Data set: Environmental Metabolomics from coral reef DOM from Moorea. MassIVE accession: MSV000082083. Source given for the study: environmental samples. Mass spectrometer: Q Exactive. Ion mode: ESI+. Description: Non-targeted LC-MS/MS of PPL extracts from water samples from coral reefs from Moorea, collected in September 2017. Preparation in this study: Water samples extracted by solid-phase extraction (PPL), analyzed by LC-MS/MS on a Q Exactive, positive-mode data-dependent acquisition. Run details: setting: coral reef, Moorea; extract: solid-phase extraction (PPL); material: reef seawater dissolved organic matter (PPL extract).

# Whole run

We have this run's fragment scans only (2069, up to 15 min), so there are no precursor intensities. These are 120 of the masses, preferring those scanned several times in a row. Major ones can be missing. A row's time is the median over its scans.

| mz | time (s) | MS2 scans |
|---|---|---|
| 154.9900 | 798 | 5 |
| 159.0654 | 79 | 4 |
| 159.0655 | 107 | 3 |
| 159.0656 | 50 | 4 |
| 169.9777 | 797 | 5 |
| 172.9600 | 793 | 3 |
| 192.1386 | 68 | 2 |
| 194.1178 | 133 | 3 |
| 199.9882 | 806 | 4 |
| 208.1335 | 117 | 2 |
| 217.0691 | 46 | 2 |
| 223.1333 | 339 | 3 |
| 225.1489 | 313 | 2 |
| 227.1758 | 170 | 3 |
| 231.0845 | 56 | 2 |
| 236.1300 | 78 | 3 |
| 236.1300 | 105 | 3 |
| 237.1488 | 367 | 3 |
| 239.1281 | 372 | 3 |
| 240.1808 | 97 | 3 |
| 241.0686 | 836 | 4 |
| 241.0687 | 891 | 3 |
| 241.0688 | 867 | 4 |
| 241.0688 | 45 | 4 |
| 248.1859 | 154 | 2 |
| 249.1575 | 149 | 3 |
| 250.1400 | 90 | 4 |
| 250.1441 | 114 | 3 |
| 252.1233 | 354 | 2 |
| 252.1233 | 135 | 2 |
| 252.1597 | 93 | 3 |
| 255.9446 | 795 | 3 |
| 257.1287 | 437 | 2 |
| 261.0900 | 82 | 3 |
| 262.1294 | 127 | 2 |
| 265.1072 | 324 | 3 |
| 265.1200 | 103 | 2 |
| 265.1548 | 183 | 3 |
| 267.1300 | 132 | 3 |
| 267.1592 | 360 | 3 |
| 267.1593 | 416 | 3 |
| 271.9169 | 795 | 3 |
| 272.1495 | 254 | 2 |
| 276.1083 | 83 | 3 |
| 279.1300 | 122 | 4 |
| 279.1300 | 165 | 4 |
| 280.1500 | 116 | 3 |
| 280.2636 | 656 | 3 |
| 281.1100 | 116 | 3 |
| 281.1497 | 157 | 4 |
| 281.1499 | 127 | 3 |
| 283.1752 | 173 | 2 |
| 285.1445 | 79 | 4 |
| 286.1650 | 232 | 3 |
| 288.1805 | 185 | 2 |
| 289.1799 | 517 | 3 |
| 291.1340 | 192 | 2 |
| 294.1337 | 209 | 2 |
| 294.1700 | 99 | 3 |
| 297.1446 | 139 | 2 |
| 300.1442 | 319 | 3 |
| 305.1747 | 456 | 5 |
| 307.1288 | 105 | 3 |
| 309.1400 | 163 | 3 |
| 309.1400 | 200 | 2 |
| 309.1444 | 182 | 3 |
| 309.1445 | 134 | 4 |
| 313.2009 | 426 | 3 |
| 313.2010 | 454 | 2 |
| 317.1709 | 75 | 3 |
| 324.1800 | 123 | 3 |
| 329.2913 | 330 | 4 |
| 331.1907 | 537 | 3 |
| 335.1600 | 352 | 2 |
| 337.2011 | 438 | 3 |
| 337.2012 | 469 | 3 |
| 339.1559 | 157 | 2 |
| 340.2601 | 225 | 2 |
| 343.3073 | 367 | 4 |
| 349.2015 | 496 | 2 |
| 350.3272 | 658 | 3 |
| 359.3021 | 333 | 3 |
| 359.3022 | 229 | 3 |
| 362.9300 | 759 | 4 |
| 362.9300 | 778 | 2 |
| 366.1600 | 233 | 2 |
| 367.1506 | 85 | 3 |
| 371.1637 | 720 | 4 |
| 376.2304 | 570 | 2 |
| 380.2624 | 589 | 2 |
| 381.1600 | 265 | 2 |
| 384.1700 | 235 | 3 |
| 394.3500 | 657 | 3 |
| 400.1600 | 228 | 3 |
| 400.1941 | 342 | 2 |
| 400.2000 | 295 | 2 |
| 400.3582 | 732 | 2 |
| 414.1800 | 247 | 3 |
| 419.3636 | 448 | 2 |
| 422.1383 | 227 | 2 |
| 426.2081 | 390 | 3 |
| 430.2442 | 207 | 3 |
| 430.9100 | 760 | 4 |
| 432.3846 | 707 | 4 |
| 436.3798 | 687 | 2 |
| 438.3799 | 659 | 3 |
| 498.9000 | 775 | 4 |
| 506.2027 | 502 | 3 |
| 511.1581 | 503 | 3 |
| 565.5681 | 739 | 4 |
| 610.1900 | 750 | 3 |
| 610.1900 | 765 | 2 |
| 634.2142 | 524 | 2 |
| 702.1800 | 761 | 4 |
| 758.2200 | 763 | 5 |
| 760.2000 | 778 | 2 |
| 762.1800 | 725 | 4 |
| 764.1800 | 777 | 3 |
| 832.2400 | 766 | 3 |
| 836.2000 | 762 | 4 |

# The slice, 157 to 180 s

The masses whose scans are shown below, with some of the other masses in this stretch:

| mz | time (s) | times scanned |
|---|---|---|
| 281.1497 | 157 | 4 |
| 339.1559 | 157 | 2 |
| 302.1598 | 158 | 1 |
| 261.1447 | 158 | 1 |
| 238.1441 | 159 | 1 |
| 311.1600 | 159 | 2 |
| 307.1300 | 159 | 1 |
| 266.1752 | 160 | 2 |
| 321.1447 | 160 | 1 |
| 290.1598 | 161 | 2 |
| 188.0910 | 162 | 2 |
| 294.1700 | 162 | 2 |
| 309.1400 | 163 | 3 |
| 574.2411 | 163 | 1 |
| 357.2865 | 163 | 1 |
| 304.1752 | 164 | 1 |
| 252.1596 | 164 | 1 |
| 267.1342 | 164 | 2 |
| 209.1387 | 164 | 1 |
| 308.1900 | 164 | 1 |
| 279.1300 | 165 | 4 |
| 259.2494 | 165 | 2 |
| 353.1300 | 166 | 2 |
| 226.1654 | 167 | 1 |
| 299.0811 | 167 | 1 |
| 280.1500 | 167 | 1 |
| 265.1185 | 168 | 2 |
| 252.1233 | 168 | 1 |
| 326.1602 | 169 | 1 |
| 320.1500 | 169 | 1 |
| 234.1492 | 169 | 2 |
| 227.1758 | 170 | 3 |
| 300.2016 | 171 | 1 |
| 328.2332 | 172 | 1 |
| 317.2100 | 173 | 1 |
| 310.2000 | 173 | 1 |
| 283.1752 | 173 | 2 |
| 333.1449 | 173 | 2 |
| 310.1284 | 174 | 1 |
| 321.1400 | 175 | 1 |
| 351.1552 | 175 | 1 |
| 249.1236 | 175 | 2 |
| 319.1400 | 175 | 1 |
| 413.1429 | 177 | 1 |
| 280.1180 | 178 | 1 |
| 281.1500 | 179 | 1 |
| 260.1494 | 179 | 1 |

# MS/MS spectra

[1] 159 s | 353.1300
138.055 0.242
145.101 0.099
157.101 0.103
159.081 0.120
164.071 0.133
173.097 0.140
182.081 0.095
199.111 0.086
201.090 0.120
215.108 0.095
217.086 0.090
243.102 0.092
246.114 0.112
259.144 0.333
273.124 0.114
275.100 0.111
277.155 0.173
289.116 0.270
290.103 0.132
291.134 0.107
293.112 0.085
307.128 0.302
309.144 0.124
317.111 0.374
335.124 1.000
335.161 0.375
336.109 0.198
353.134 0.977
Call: Likely metal adduct ion. (p = 0.63)

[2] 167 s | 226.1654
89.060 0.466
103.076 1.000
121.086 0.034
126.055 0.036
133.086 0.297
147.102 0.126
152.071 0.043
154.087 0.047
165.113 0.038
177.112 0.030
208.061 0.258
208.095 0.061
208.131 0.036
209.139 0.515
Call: [M+NH4]+ of C9H20O5, probably COCCOCCOCCOCCO. (p = 0.70). Likely class: Organooxygen compounds.
Possible structures for C9H20O5 [M+NH4]+ (probability): COCCOCCOCCOCCO 0.70 | not listed 0.30
Annotated peaks: 209.139 C9H21O5+ | 147.102 C7H15O3+ | 133.086 C6H13O3+ | 103.076 C5H11O2+ | 89.060 C4H9O2+

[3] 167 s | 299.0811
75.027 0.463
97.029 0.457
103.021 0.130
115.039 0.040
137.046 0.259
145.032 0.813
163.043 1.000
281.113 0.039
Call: Level 3: C11H14N4O4S | [M+H]+ | 5'-Methylthioinosine or isomer | CSCC1OC(n2cnc3c(=O)nc[nH]c32)C(O)C1O. Compound class: Nucleosides, nucleotides, and analogues > 5-deoxyribonucleosides.
Annotated peaks: 163.043 C6H11O3S+ | 145.032 C6H9O2S+ | 137.046 C5H5N4O+ | 115.039 C5H7O3+ | 103.021 C4H7OS+ | 97.029 C5H5O2+ | 75.027 C3H7S+

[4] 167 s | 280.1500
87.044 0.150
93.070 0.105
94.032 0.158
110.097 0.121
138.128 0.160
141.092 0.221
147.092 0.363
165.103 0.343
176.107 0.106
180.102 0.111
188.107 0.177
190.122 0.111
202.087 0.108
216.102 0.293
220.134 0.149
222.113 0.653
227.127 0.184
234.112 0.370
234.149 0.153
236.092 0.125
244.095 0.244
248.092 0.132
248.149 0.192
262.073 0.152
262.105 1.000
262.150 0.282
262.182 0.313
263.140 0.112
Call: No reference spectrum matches. Formula: undetermined. Small ions: 165.103 C9H13N2O+, 87.044 C4H7O2+.

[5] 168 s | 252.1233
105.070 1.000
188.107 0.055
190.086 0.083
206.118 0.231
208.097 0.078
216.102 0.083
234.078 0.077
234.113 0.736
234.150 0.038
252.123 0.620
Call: Likely formula C13H17NO4 ([M+H]+, ion C13H18NO4+). (p = 0.99). Likely class: Carboxylic acids and derivatives.
Possible structures for C13H17NO4 [M+H]+ (probability): 2-(2-phenylethylamino)pentanedioic acid, O=C(O)CCC(NCCc1ccccc1)C(=O)O (in silico) 0.10 | not listed 0.90
Annotated peaks: 252.123 precursor | 234.113 C13H16NO3+ | 216.102 C13H14NO2+ | 208.097 C11H14NO3+ | 206.118 C12H16NO2+ | 190.086 C11H12NO2+ | 188.107 C12H14NO+ | 105.070 C8H9+

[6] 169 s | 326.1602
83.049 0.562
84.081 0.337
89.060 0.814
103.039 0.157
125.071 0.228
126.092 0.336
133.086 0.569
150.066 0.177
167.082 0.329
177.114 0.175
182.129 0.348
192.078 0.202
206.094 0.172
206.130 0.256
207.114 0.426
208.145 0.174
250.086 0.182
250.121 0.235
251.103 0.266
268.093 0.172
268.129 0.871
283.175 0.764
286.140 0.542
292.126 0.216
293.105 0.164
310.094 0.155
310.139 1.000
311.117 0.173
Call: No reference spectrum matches. Formula: undetermined. Small ions: 167.082 C8H11N2O2+, 150.066 C7H8N3O+, 133.086 C6H13O3+, 126.092 C7H12NO+, 125.071 C6H9N2O+, 103.039 C4H7O3+, 89.060 C4H9O2+, 84.081 C5H10N+, 83.049 C5H7O+.

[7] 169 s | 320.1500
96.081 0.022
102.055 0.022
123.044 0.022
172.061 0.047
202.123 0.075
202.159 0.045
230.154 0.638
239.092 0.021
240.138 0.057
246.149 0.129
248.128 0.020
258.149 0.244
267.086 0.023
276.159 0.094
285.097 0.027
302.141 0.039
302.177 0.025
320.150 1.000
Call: Likely formula C17H21NO5 ([M+H]+, ion C17H22NO5+). (p = 0.88).
Annotated peaks: 320.150 precursor | 276.159 C16H22NO3+ | 258.149 C16H20NO2+ | 246.149 C15H20NO2+ | 240.138 C16H18NO+ | 230.154 C15H20NO+ | 202.159 C14H20N+ | 202.123 C13H16NO+ | 172.061 C7H10NO4+

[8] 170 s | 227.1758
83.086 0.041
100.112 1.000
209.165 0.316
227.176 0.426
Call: The ion is C12H23N2O2+. (p = 1.00).
Annotated peaks: 227.176 precursor | 209.165 C12H21N2O+ | 100.112 C6H14N+ | 83.086 C6H11+

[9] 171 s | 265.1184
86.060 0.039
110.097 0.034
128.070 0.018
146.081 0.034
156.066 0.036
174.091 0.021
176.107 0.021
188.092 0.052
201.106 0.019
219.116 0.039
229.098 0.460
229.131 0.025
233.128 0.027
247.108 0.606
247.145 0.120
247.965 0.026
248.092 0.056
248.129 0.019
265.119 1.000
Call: The ion is C13H17N2O4+. (p = 0.99).
Annotated peaks: 265.119 precursor | 248.092 C13H14NO4+ | 247.108 C13H15N2O3+ | 229.098 C13H13N2O2+ | 188.092 C8H14NO4+ | 156.066 C7H10NO3+ | 146.081 C6H12NO3+ | 110.097 C7H12N+ | 86.060 C4H8NO+

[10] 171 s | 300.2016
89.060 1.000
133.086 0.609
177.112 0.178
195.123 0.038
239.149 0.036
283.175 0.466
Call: Best structure, with high confidence: Hexaethylene glycol, OCCOCCOCCOCCOCCOCCO (C12H26O7, [M+NH4]+). (p = 0.95). Likely class: Organooxygen compounds.
Possible structures for C12H26O7 [M+NH4]+ (probability): Hexaethylene glycol, OCCOCCOCCOCCOCCOCCO 0.95 | not listed 0.05
Annotated peaks: 283.175 C12H27O7+ | 133.086 C6H13O3+ | 89.060 C4H9O2+

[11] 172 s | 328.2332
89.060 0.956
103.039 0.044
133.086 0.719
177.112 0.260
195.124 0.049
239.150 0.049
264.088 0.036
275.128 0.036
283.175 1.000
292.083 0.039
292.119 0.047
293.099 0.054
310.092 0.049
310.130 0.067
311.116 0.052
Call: Likely formula C14H30O7 ([M+NH4]+, ion C14H34NO7+). (p = 0.97). Likely class: Organooxygen compounds.
Annotated peaks: 283.175 C12H27O7+ | 239.150 C10H23O6+ | 195.124 C8H19O5+ | 177.112 C8H17O4+ | 133.086 C6H13O3+ | 103.039 C4H7O3+ | 89.060 C4H9O2+

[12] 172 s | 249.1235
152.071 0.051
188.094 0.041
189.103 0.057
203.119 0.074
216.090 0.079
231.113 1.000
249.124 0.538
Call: The ion is C13H17N2O3+. (p = 1.00).
Annotated peaks: 249.124 precursor | 231.113 C13H15N2O2+ | 203.119 C12H15N2O+ | 189.103 C11H13N2O+ | 152.071 C8H10NO2+

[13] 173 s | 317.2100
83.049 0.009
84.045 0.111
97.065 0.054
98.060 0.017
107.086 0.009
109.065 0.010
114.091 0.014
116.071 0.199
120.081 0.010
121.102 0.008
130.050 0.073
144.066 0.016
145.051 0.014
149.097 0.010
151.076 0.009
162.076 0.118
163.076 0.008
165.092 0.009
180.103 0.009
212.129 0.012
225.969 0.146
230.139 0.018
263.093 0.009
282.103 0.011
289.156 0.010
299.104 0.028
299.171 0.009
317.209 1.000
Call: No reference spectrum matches. Formula: undetermined. Small ions: 145.051 C7H5N4+, 116.071 C5H10NO2+, 114.091 C6H12NO+, 109.065 C7H9O+, 98.060 C5H8NO+, 97.065 C6H9O+, 84.045 C4H6NO+.

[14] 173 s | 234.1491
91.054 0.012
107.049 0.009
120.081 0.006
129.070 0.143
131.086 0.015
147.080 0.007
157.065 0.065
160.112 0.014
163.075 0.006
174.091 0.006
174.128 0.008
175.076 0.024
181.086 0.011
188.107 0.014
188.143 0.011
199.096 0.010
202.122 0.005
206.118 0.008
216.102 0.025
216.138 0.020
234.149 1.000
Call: The ion is C14H20NO2+. (p = 0.96).
Annotated peaks: 234.149 precursor | 216.138 C14H18NO+ | 206.118 C12H16NO2+ | 188.143 C13H18N+ | 188.107 C12H14NO+ | 175.076 C11H11O2+ | 174.128 C12H16N+ | 174.091 C11H12NO+ | 160.112 C11H14N+ | 157.065 C11H9O+ | 147.080 C10H11O+ | 131.086 C10H11+ | 129.070 C10H9+ | 120.081 C8H10N+ | 107.049 C7H7O+ | 91.054 C7H7+

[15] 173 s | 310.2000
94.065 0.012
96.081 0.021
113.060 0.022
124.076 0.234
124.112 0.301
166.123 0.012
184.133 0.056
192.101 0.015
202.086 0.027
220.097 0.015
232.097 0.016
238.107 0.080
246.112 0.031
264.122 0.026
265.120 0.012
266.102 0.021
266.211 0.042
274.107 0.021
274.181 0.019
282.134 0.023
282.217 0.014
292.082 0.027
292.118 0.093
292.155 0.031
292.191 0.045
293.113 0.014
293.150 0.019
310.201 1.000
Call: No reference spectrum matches. Formula: undetermined. Small ions: 124.112 C8H14N+, 124.076 C7H10NO+, 113.060 C6H9O2+, 96.081 C6H10N+.

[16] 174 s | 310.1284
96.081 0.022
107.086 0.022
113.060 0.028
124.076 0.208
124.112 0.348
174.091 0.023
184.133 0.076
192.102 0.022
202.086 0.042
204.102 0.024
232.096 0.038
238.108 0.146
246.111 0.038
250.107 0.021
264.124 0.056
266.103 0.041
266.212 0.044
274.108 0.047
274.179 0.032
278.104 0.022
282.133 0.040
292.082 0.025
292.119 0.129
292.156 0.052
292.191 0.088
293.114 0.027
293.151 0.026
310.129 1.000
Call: Best ion formula, uncertain: C15H20NO6+. This scan alone may not settle the call. (p = 0.88).
Annotated peaks: 310.129 precursor | 292.119 C15H18NO5+ | 282.133 C14H20NO5+ | 274.108 C15H16NO4+ | 266.103 C13H16NO5+ | 264.124 C14H18NO4+ | 250.107 C13H16NO4+ | 238.108 C12H16NO4+ | 204.102 C12H14NO2+ | 202.086 C12H12NO2+ | 192.102 C11H14NO2+ | 174.091 C11H12NO+ | 124.112 C8H14N+ | 124.076 C7H10NO+ | 113.060 C6H9O2+ | 107.086 C8H11+ | 96.081 C6H10N+

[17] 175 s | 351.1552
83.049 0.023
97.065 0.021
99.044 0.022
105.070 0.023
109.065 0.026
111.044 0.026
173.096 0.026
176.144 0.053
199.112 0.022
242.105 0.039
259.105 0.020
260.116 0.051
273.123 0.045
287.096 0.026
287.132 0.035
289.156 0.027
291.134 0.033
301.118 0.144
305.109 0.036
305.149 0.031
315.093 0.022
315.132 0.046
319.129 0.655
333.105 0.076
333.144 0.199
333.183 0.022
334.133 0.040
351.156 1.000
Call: Best ion formula, uncertain: C17H23N2O6+. (p = 0.85).
Annotated peaks: 351.156 precursor | 333.144 C17H21N2O5+ | 319.129 C16H19N2O5+ | 305.149 C16H21N2O4+ | 301.118 C16H17N2O4+ | 291.134 C15H19N2O4+ | 289.156 C16H21N2O3+ | 273.123 C15H17N2O3+ | 176.144 C12H18N+ | 173.096 C12H13O+ | 111.044 C6H7O2+ | 109.065 C7H9O+

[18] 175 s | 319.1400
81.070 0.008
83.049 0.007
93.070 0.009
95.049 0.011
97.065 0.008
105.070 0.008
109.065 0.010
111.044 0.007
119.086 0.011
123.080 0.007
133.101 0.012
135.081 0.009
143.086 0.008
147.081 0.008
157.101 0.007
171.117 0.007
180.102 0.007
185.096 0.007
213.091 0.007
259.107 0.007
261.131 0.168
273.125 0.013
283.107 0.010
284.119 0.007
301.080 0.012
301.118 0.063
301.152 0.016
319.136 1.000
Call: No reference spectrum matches. Formula: undetermined. Small ions: 135.081 C9H11O+, 133.101 C10H13+, 119.086 C9H11+, 109.065 C7H9O+, 95.049 C6H7O+, 93.070 C7H9+.

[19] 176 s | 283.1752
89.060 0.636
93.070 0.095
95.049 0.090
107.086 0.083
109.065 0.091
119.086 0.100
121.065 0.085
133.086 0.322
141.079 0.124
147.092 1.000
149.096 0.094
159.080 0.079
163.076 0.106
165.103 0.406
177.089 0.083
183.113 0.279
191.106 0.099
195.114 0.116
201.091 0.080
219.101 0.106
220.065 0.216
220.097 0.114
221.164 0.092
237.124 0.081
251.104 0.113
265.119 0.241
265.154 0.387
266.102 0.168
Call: Elutes with scan 10, and the two masses fit one molecule, C12H26O7, as [M+NH4]+ there and [M+H]+ here. Without that clue: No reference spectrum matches. Formula: undetermined. Small ions: 165.103 C9H13N2O+, 147.092 C9H11N2+, 133.086 C6H13O3+, 89.060 C4H9O2+.

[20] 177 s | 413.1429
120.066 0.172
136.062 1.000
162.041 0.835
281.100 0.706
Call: [M+H]+ of C15H20N6O8, probably N6-Threonylcarbamoyladenosine, CC(O)C(NC(=O)Nc1ncnc2c1ncn2C1OC(CO)C(O)C1O)C(=O)O. (p = 0.76). Likely class: Purine nucleosides.
Possible structures for C15H20N6O8 [M+H]+ (probability): N6-Threonylcarbamoyladenosine, CC(O)C(NC(=O)Nc1ncnc2c1ncn2C1OC(CO)C(O)C1O)C(=O)O 0.76 | not listed 0.24
Annotated peaks: 281.100 C10H13N6O4+ | 162.041 C6H4N5O+ | 136.062 C5H6N5+ protonated adenine | 120.066 C4H10NO3+

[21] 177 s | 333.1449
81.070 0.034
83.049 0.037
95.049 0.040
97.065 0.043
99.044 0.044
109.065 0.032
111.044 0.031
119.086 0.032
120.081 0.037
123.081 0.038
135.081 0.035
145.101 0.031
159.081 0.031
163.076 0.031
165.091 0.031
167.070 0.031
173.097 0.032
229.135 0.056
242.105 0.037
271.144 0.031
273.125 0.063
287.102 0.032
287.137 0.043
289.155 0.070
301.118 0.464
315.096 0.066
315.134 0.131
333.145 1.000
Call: Best ion formula, uncertain: C17H21N2O5+. This scan alone may not settle the call. (p = 0.72).
Annotated peaks: 333.145 precursor | 315.134 C17H19N2O4+ | 301.118 C16H17N2O4+ | 289.155 C16H21N2O3+ | 271.144 C16H19N2O2+ | 229.135 C14H17N2O+ | 173.097 C12H13O+ | 167.070 C9H11O3+ | 165.091 C10H13O2+ | 163.076 C10H11O2+ | 159.081 C11H11O+ | 145.101 C11H13+ | 135.081 C9H11O+ | 123.081 C8H11O+ | 120.081 C8H10N+ | 119.086 C9H11+ | 111.044 C6H7O2+ | 109.065 C7H9O+ | 99.044 C5H7O2+ | 97.065 C6H9O+ | 95.049 C6H7O+ | 83.049 C5H7O+ | 81.070 C6H9+

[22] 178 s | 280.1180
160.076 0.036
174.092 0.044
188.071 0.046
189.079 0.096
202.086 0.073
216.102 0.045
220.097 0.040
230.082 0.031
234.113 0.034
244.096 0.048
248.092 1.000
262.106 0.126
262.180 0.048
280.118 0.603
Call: The ion is C14H18NO5+. (p = 1.00).
Annotated peaks: 280.118 precursor | 248.092 C13H14NO4+ | 220.097 C12H14NO3+ | 216.102 C13H14NO2+ | 202.086 C12H12NO2+ | 188.071 C11H10NO2+ | 174.092 C11H12NO+

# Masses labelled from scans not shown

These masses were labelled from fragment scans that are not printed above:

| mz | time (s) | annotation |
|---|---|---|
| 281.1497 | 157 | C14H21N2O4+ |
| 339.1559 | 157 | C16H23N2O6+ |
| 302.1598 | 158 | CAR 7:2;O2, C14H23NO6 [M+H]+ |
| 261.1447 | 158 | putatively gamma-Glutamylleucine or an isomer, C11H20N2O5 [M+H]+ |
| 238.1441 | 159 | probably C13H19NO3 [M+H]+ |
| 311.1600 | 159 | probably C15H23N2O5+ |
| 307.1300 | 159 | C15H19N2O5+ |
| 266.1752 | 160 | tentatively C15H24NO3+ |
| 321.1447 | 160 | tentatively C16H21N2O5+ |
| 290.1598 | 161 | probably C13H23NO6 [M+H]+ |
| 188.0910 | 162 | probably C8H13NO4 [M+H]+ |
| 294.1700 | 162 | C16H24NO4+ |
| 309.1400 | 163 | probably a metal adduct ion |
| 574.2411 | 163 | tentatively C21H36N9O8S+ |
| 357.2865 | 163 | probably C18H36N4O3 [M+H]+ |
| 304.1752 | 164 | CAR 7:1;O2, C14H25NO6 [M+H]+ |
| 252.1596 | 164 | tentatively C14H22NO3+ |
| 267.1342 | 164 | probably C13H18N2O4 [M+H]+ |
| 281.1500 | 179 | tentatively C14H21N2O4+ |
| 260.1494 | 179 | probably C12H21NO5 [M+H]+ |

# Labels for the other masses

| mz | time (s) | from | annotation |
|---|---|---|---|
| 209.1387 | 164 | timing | probably [M+H]+ of the molecule that gives 226.1654 (likely COCCOCCOCCOCCO), usually a lab contaminant |
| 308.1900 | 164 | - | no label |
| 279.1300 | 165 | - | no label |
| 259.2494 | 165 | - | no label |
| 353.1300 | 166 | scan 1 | probably a metal adduct ion |
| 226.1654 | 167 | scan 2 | likely COCCOCCOCCOCCO, C9H20O5 [M+NH4]+, usually a lab contaminant |
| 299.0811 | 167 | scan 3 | tentatively 5'-Methylthioinosine or an isomer, C11H14N4O4S [M+H]+ |
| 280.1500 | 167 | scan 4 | no label |
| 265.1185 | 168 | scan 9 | C13H17N2O4+ |
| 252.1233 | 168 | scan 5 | probably C13H17NO4 [M+H]+ |
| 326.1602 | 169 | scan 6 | no label |
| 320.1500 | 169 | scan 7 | probably C17H21NO5 [M+H]+ |
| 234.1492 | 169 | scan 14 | C14H20NO2+ |
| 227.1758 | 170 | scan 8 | C12H23N2O2+ |
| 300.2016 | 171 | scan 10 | Hexaethylene glycol, C12H26O7 [M+NH4]+, usually a lab contaminant |
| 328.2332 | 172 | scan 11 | probably C14H30O7 [M+NH4]+, in a PEG-type series, so probably a contaminant |
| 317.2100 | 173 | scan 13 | no label |
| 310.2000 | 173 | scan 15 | no label |
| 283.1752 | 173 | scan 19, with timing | probably [M+H]+ of the molecule that gives 300.2016 (Hexaethylene glycol), usually a lab contaminant |
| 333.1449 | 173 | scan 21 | tentatively C17H21N2O5+ |
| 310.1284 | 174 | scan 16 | tentatively C15H20NO6+ |
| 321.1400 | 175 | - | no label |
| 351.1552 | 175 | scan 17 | tentatively C17H23N2O6+ |
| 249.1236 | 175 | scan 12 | C13H17N2O3+ |
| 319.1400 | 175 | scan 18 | no label |
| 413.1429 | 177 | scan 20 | likely N6-Threonylcarbamoyladenosine, C15H20N6O8 [M+H]+ |
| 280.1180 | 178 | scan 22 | C14H18NO5+ |

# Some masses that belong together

- At 167 s, 2 masses probably come from one molecule, likely COCCOCCOCCOCCO (C9H20O5), usually a lab contaminant: 226.1654 [M+NH4]+ and 209.1387 [M+H]+.
- At 171 s, 2 masses probably come from one molecule, Hexaethylene glycol (C12H26O7), usually a lab contaminant: 300.2016 [M+NH4]+ and 283.1752 [M+H]+.